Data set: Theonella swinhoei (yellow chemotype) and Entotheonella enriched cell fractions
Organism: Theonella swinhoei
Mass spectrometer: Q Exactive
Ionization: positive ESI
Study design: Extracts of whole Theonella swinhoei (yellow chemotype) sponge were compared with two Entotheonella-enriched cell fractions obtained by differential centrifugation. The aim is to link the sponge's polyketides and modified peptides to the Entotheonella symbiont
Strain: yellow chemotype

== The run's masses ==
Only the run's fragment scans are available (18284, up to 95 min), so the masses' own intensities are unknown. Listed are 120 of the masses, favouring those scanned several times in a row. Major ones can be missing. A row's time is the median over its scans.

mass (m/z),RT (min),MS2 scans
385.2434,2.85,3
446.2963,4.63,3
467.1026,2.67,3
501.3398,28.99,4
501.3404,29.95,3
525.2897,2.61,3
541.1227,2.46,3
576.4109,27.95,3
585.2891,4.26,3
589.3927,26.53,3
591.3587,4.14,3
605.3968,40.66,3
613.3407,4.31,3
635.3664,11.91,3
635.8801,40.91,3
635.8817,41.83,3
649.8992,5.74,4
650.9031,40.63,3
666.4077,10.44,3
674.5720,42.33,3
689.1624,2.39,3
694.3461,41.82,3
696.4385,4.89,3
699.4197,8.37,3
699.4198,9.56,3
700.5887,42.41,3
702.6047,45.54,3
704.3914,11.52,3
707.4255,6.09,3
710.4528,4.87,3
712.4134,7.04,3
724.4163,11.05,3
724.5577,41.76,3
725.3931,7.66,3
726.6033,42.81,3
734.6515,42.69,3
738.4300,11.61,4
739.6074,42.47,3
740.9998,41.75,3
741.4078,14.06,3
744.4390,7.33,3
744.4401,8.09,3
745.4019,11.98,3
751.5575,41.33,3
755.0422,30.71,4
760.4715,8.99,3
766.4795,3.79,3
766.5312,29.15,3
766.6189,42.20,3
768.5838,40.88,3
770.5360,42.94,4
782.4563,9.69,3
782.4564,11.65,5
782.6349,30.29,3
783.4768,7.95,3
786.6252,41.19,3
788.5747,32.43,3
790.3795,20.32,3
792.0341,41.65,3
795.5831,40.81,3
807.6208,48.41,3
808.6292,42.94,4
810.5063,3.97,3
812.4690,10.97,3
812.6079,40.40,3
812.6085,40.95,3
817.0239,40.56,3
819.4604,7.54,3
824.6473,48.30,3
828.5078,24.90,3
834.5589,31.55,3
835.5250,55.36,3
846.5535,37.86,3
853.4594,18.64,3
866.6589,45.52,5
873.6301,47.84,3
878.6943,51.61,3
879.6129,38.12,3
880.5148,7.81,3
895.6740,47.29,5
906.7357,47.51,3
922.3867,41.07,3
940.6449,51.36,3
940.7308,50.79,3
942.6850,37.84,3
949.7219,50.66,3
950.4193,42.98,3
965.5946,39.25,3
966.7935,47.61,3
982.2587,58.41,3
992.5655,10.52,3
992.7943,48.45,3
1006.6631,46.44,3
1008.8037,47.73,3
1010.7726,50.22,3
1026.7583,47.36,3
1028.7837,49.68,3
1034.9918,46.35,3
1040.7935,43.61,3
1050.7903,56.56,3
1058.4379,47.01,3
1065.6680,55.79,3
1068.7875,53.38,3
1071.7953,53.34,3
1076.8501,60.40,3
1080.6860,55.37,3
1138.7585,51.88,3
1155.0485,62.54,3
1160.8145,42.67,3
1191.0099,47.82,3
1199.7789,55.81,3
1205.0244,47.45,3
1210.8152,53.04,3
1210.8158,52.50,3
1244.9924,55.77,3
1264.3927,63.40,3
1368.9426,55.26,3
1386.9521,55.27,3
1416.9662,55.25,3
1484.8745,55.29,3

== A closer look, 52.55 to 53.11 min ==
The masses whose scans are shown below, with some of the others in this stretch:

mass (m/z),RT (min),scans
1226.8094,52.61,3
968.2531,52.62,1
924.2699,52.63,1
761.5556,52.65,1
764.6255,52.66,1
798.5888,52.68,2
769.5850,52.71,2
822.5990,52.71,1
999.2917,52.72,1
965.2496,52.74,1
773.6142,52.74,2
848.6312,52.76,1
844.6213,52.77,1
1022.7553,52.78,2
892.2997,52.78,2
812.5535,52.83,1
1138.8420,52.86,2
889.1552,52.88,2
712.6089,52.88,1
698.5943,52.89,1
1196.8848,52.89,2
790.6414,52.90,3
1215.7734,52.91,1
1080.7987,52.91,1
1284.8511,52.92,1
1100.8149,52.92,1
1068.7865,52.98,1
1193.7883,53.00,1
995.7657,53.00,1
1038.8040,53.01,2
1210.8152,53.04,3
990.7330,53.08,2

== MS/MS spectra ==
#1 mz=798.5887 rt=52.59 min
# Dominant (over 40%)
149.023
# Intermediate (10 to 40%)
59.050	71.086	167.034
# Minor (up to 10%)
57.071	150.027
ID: [2M+NH4]+ of C24H38O4; a weak lead is Dioctyl Phthalate, CCCCCCCCOC(=O)c1ccccc1C(=O)OCCCCCCCC or something close to it. This ion alone may not settle the call.
Annotated peaks:
m/z 57.071 C4H9+
m/z 59.050 C3H7O+
m/z 71.086 C5H11+
m/z 167.034 C8H7O4+

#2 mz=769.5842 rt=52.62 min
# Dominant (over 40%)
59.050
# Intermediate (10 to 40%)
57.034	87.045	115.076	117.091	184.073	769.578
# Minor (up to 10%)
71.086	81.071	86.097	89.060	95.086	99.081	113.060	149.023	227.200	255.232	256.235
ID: Low-mass fragments fit 89.060 C4H9O2+, 87.045 C4H7O2+, 86.097 C5H12N+, 81.071 C6H9+, 59.050 C3H7O+, 57.034 C3H5O+.

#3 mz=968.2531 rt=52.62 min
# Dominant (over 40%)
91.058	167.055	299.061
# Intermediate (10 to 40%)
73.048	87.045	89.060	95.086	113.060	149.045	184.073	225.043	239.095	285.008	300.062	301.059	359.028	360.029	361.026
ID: Low-mass fragments fit 89.060 C4H9O2+, 87.045 C4H7O2+. Commonly read as 89.060 (polyethylene glycol unit), though other structures fit.

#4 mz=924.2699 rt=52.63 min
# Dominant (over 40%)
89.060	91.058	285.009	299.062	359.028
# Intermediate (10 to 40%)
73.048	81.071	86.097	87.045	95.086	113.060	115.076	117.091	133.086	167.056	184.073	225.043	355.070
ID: Reads as siloxane background ion.

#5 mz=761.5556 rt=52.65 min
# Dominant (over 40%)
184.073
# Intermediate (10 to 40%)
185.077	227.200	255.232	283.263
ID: Tentatively the lipid SM 39:7;O2 (C44H77N2O6P, [M+H]+).
Annotated peaks:
m/z 184.073 C5H15NO4P+
m/z 227.200 C14H27O2+
m/z 255.232 C16H31O2+
m/z 283.263 C18H35O2+

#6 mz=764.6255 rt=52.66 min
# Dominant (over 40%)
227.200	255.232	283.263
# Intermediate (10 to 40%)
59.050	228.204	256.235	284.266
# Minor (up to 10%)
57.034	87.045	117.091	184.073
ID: Best ion formula, uncertain: C42H86NO10+.
Structure candidates for C42H82O10 [M+NH4]+, most likely first:
CCCCCCCCCCCCCCCC(=O)OCCOCCOCCOCCOCCOCCOCCOC(=O)CCCCCCCCCCC (44%)
CCCCCCCCCCCCCC(=O)OCCOCCOCCOCCOCCOCCOCCOC(=O)CCCCCCCCCCCCC (in silico) (3%)
not listed (53%)
Annotated peaks:
m/z 57.034 C3H5O+
m/z 59.050 C3H7O+
m/z 87.045 C4H7O2+
m/z 117.091 C6H13O2+
m/z 227.200 C14H27O2+
m/z 255.232 C16H31O2+
m/z 283.263 C18H35O2+

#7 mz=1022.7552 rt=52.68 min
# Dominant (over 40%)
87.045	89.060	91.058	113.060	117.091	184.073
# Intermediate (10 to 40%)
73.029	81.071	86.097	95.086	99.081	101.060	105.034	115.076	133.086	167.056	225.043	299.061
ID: Low-mass fragments fit 89.060 C4H9O2+, 87.045 C4H7O2+, 86.097 C5H12N+, 81.071 C6H9+, 73.029 C3H5O2+. Commonly read as 89.060 (polyethylene glycol unit), though other structures fit.

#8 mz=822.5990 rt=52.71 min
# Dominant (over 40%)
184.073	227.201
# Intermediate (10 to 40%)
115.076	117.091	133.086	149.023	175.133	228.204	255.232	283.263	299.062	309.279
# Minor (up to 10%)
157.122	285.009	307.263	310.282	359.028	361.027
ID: Best ion formula, uncertain: C47H85NO8P+. Class: Glycerophospholipids.
Annotated peaks:
m/z 115.076 C6H11O2+
m/z 117.091 C6H13O2+
m/z 157.122 C9H17O2+
m/z 175.133 C9H19O3+
m/z 184.073 C5H15NO4P+
m/z 227.201 C14H27O2+
m/z 255.232 C16H31O2+
m/z 283.263 C18H35O2+
m/z 307.263 C20H35O2+
m/z 309.279 C20H37O2+

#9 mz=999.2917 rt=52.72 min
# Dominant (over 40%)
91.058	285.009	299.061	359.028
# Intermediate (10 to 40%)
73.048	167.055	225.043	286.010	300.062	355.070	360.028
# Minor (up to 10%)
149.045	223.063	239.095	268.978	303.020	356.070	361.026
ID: Reads as siloxane background ion.

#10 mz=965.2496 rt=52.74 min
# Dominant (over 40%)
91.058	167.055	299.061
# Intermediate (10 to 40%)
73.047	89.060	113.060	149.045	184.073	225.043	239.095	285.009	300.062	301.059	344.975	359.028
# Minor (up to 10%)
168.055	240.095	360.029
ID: Reads as siloxane background ion.

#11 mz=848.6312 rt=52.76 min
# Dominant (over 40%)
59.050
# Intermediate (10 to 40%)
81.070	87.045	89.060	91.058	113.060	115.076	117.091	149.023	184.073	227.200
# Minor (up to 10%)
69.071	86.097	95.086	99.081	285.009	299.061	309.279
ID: Low-mass fragments fit 89.060 C4H9O2+, 87.045 C4H7O2+, 86.097 C5H12N+, 81.070 C6H9+, 69.071 C5H9+, 59.050 C3H7O+. Commonly read as 89.060 (polyethylene glycol unit), though other structures fit.

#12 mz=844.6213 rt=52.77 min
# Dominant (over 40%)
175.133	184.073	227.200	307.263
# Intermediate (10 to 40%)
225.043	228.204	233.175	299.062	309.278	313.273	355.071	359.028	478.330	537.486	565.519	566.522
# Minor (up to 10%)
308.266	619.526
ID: Level 3: PC O-42:8 | C50H86NO7P | [M+H]+.
Annotated peaks:
m/z 175.133 C9H19O3+
m/z 184.073 C5H15NO4P+
m/z 227.200 C14H27O2+
m/z 233.175 C12H25O4+
m/z 307.263 C20H35O2+
m/z 309.278 C20H37O2+
m/z 313.273 C19H37O3+

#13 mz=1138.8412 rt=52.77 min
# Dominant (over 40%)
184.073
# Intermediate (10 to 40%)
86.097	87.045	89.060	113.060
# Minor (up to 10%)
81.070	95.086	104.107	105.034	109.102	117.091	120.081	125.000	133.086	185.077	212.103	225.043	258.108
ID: Low-mass fragments fit 104.107 C5H14NO+, 89.060 C4H9O2+, 87.045 C4H7O2+, 86.097 C5H12N+, 81.070 C6H9+. Commonly read as 89.060 (polyethylene glycol unit), though other structures fit.

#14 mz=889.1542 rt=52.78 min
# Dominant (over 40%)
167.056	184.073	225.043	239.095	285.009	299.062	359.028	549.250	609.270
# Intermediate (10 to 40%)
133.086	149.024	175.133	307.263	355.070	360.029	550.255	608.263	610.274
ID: Reads as siloxane background ion.

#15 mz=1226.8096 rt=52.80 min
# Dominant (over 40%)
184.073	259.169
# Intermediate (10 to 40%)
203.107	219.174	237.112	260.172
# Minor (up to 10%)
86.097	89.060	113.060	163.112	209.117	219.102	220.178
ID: Low-mass fragments fit 89.060 C4H9O2+, 86.097 C5H12N+.

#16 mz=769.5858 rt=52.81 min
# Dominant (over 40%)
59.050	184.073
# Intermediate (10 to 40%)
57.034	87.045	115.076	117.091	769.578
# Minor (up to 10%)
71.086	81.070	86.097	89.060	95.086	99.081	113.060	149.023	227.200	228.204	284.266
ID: Low-mass fragments fit 89.060 C4H9O2+, 87.045 C4H7O2+, 86.097 C5H12N+, 81.070 C6H9+, 59.050 C3H7O+, 57.034 C3H5O+.

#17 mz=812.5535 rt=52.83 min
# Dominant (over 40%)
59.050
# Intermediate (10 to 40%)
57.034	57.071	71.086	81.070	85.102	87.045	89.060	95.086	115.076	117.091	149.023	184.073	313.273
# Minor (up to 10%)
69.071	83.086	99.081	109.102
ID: Best ion formula, uncertain: C44H78NO12+. This spectrum alone may not be enough to confirm it.
Structure candidates for C44H74O12 [M+NH4]+, most likely first:
COC(=O)C(C)C1OC(CC2CC(OC)C(C)C3(O2)OC(C)(C2CCC(C)(C4OC(C5OC(COC(C)=O)(OC)C(C)CC5C)CC4C)O2)CC3C)CCC1C (11%)
COC1CC(CC2CCC(C)C(C(C)C(=O)O)O2)OC2(OC(C)(C3CCC(C)(C4OC(C5OC(O)(COC(=O)C(C)C)C(C)CC5C)CC4C)O3)CC2C)C1C (3%)
not listed (86%)
Annotated peaks:
m/z 57.034 C3H5O+
m/z 57.071 C4H9+
m/z 59.050 C3H7O+
m/z 69.071 C5H9+
m/z 71.086 C5H11+
m/z 81.070 C6H9+
m/z 83.086 C6H11+
m/z 85.102 C6H13+
m/z 87.045 C4H7O2+
m/z 95.086 C7H11+
m/z 99.081 C6H11O+
m/z 109.102 C8H13+
m/z 115.076 C6H11O2+
m/z 117.091 C6H13O2+
m/z 313.273 C19H37O3+

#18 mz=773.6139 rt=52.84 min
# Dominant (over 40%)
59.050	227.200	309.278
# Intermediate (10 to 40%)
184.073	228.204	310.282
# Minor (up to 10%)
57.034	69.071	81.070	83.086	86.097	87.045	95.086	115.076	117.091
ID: Low-mass fragments fit 87.045 C4H7O2+, 86.097 C5H12N+, 83.086 C6H11+, 69.071 C5H9+, 59.050 C3H7O+, 57.034 C3H5O+.

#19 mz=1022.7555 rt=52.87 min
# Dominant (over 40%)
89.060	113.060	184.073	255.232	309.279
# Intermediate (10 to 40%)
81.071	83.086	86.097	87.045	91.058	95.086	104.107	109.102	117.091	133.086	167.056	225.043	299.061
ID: Low-mass fragments fit 104.107 C5H14NO+, 89.060 C4H9O2+, 87.045 C4H7O2+, 86.097 C5H12N+, 83.086 C6H11+, 81.071 C6H9+. Commonly read as 104.107 (choline), 89.060 (polyethylene glycol unit), though other structures fit.

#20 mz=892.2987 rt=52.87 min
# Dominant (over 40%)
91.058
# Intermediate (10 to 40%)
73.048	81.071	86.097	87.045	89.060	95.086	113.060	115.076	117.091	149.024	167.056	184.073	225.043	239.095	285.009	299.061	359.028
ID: Reads as siloxane background ion.

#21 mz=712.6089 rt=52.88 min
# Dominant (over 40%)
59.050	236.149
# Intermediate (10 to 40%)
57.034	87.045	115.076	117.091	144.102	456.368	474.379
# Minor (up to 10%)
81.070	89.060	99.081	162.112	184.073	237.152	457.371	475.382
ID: Level 3: DGTS 32:0 | C42H81NO7 | [M+H]+.
Annotated peaks:
m/z 57.034 C3H5O+
m/z 59.050 C3H7O+
m/z 81.070 C6H9+
m/z 87.045 C4H7O2+
m/z 99.081 C6H11O+
m/z 115.076 C6H11O2+
m/z 117.091 C6H13O2+
m/z 144.102 C7H14NO2+
m/z 162.112 C7H16NO3+
m/z 236.149 C10H22NO5+
m/z 456.368 C26H50NO5+
m/z 474.379 C26H52NO6+

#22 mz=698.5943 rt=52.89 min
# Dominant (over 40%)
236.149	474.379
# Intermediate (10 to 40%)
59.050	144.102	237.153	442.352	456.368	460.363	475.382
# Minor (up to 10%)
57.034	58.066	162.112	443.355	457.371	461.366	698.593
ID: Fragments are those of a DGTS or DGTA betaine lipid. Mass fits DGTS 31:0, C41H79NO7, as [M+H]+.
Annotated peaks:
m/z 57.034 C3H5O+
m/z 58.066 C3H8N+
m/z 59.050 C3H7O+
m/z 144.102 C7H14NO2+
m/z 162.112 C7H16NO3+
m/z 236.149 C10H22NO5+
m/z 442.352 C25H48NO5+
m/z 456.368 C26H50NO5+
m/z 460.363 C25H50NO6+
m/z 474.379 C26H52NO6+
m/z 698.593 precursor

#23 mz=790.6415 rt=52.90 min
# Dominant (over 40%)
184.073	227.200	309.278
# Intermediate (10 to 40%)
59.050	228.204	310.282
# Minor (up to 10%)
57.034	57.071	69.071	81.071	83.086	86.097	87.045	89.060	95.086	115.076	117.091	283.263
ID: Low-mass fragments fit 89.060 C4H9O2+, 87.045 C4H7O2+, 86.097 C5H12N+, 81.071 C6H9+, 69.071 C5H9+, 59.050 C3H7O+, 57.034 C3H5O+.

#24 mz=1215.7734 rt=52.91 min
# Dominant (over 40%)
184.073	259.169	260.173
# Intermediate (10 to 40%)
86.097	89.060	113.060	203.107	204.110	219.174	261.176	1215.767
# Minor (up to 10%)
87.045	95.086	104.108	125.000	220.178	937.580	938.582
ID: Low-mass fragments fit 104.108 C5H14NO+, 89.060 C4H9O2+, 87.045 C4H7O2+, 86.097 C5H12N+.

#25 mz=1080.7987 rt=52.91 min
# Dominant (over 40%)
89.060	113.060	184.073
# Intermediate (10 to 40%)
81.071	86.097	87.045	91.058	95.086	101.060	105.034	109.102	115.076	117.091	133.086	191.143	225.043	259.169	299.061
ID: Low-mass fragments fit 89.060 C4H9O2+, 87.045 C4H7O2+, 86.097 C5H12N+, 81.071 C6H9+. Commonly read as 89.060 (polyethylene glycol unit), though other structures fit.

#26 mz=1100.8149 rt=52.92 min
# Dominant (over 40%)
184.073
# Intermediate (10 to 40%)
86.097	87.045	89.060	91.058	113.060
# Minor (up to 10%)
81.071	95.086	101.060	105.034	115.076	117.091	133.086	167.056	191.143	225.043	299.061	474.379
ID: Low-mass fragments fit 89.060 C4H9O2+, 87.045 C4H7O2+, 86.097 C5H12N+, 81.071 C6H9+. Commonly read as 89.060 (polyethylene glycol unit), though other structures fit.

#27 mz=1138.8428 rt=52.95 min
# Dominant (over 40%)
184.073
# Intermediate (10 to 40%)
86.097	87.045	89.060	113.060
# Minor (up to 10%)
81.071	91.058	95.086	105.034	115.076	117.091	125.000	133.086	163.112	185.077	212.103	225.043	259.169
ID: Low-mass fragments fit 89.060 C4H9O2+, 87.045 C4H7O2+, 86.097 C5H12N+, 81.071 C6H9+. Commonly read as 89.060 (polyethylene glycol unit), though other structures fit.

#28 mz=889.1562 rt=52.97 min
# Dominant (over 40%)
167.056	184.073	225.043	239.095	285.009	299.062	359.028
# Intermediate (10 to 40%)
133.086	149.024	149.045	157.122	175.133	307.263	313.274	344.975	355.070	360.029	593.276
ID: Reads as siloxane background ion.

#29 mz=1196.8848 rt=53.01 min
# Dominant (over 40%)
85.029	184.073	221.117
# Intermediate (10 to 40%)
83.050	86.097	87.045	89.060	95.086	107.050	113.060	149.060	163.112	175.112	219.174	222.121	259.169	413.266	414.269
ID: Low-mass fragments fit 89.060 C4H9O2+, 87.045 C4H7O2+, 86.097 C5H12N+, 85.029 C4H5O2+. Commonly read as 89.060 (polyethylene glycol unit), though other structures fit.

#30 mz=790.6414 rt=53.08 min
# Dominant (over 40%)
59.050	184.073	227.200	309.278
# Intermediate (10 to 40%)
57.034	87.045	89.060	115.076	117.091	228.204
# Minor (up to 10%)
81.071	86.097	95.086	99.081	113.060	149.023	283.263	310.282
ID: Low-mass fragments fit 89.060 C4H9O2+, 87.045 C4H7O2+, 86.097 C5H12N+, 81.071 C6H9+, 59.050 C3H7O+, 57.034 C3H5O+.

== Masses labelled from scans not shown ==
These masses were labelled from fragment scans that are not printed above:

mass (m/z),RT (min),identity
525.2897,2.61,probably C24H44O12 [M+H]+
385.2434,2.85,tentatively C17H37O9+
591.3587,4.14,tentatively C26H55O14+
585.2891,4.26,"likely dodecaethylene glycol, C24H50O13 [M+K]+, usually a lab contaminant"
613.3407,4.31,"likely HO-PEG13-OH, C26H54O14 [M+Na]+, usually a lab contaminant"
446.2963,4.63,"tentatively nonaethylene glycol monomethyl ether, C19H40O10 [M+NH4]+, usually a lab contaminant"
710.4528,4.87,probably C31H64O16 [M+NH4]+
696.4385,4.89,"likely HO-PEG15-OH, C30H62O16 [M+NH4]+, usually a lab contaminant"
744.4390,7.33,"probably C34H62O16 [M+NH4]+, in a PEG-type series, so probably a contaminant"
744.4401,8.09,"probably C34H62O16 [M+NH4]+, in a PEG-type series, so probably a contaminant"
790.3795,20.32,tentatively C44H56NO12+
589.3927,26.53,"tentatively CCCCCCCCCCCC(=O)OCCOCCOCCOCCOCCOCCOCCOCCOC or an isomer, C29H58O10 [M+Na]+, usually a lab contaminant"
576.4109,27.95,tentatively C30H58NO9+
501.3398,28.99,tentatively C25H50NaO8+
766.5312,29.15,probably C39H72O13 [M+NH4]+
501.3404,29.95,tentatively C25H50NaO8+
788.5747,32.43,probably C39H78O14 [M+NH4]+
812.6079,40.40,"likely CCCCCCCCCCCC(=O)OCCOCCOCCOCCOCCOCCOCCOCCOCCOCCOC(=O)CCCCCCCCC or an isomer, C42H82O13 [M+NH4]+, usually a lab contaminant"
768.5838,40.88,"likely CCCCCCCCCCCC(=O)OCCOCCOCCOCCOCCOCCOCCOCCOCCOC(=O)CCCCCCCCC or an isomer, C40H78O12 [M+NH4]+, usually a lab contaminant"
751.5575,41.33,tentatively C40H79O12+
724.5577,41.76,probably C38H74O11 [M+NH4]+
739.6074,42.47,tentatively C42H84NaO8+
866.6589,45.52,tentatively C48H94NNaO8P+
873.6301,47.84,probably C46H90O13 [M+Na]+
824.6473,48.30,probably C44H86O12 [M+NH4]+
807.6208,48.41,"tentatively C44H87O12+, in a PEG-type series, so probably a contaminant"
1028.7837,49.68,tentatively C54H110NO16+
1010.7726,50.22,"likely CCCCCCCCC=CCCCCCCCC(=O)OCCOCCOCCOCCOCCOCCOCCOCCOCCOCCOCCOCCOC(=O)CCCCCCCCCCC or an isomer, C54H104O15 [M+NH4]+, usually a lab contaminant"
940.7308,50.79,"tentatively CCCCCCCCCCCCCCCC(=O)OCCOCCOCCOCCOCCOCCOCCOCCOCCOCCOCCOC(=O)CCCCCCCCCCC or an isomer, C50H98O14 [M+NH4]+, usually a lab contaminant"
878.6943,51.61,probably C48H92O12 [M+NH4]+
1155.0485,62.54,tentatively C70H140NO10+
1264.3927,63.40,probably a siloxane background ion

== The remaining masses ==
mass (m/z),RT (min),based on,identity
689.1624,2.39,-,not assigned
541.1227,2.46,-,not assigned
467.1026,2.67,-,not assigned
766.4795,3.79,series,"likely an ethoxylated polymer, one of a series 44.026 Da apart in neutral mass"
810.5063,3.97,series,"likely an ethoxylated polymer, one of a series 44.026 Da apart in neutral mass"
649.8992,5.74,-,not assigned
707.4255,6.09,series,"likely an ethoxylated polymer, one of a series 44.026 Da apart in neutral mass"
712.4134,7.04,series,"likely an ethoxylated polymer, one of a series 44.026 Da apart in neutral mass"
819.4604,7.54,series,"likely an ethoxylated polymer, one of a series 44.026 Da apart in neutral mass"
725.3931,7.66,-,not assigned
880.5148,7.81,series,"likely an ethoxylated polymer, one of a series 44.026 Da apart in neutral mass"
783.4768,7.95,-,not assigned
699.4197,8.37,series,"likely an ethoxylated polymer, one of a series 44.026 Da apart in neutral mass"
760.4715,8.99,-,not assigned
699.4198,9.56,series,"likely an ethoxylated polymer, one of a series 44.026 Da apart in neutral mass"
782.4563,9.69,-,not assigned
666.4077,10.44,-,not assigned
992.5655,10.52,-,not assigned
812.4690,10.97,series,"likely an ethoxylated polymer, one of a series 44.026 Da apart in neutral mass"
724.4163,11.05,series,"likely an ethoxylated polymer, one of a series 44.026 Da apart in neutral mass"
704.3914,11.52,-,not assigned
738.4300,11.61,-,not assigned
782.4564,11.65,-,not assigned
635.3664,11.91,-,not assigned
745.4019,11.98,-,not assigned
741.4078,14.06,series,"likely an ethoxylated polymer, one of a series 44.026 Da apart in neutral mass"
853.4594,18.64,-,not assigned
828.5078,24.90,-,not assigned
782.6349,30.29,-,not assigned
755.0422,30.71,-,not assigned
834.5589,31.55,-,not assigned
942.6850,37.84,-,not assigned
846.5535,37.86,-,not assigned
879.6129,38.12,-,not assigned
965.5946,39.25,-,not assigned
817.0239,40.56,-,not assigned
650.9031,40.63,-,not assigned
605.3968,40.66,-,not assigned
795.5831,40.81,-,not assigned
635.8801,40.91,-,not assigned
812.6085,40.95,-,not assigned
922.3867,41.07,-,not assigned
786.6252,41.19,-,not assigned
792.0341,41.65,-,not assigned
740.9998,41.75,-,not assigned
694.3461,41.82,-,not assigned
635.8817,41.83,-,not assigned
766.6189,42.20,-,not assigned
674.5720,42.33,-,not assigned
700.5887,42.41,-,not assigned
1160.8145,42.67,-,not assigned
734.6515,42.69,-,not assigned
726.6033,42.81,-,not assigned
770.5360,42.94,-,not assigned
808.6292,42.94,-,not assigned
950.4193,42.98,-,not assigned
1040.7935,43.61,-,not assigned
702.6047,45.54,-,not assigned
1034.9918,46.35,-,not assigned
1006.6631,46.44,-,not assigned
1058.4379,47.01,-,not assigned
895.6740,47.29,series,"likely an ethoxylated polymer, one of a series 44.026 Da apart in neutral mass"
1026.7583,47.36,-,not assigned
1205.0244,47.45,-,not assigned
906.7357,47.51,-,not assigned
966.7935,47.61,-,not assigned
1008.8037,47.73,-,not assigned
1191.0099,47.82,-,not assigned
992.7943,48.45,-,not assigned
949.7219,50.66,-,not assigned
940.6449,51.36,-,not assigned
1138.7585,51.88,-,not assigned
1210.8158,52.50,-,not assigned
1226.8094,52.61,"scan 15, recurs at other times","not assigned (perhaps background, or a peak's tail)"
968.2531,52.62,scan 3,not assigned
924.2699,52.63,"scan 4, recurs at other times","probably a siloxane background ion (perhaps background, or a peak's tail)"
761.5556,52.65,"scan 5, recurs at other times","tentatively SM 39:7;O2, C44H77N2O6P [M+H]+ (perhaps background, or a peak's tail)"
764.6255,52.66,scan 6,tentatively C42H86NO10+
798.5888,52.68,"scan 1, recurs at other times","tentatively Dioctyl Phthalate or an isomer, C24H38O4 [2M+NH4]+, usually a lab contaminant (perhaps background, or a peak's tail)"
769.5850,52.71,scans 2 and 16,not assigned
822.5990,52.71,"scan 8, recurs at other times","tentatively C47H85NO8P+ (perhaps background, or a peak's tail)"
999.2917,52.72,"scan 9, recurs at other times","probably a siloxane background ion (perhaps background, or a peak's tail)"
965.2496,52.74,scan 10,probably a siloxane background ion
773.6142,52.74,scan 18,not assigned
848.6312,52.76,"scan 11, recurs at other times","not assigned (perhaps background, or a peak's tail)"
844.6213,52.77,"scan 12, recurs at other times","PC O-42:8, C50H86NO7P [M+H]+ (perhaps background, or a peak's tail)"
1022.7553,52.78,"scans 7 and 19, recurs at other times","not assigned (perhaps background, or a peak's tail)"
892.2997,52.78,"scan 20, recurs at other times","probably a siloxane background ion (perhaps background, or a peak's tail)"
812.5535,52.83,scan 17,tentatively C44H78NO12+
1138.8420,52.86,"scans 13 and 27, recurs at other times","not assigned (perhaps background, or a peak's tail)"
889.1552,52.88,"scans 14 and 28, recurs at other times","probably a siloxane background ion (perhaps background, or a peak's tail)"
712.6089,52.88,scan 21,"DGTS 32:0, C42H81NO7 [M+H]+"
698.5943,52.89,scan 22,"DGTS 31:0, C41H79NO7 [M+H]+"
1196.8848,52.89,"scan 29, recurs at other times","not assigned (perhaps background, or a peak's tail)"
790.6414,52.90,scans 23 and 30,not assigned
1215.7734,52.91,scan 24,not assigned
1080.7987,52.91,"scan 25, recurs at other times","not assigned (perhaps background, or a peak's tail)"
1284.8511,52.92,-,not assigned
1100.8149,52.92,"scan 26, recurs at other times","not assigned (perhaps background, or a peak's tail)"
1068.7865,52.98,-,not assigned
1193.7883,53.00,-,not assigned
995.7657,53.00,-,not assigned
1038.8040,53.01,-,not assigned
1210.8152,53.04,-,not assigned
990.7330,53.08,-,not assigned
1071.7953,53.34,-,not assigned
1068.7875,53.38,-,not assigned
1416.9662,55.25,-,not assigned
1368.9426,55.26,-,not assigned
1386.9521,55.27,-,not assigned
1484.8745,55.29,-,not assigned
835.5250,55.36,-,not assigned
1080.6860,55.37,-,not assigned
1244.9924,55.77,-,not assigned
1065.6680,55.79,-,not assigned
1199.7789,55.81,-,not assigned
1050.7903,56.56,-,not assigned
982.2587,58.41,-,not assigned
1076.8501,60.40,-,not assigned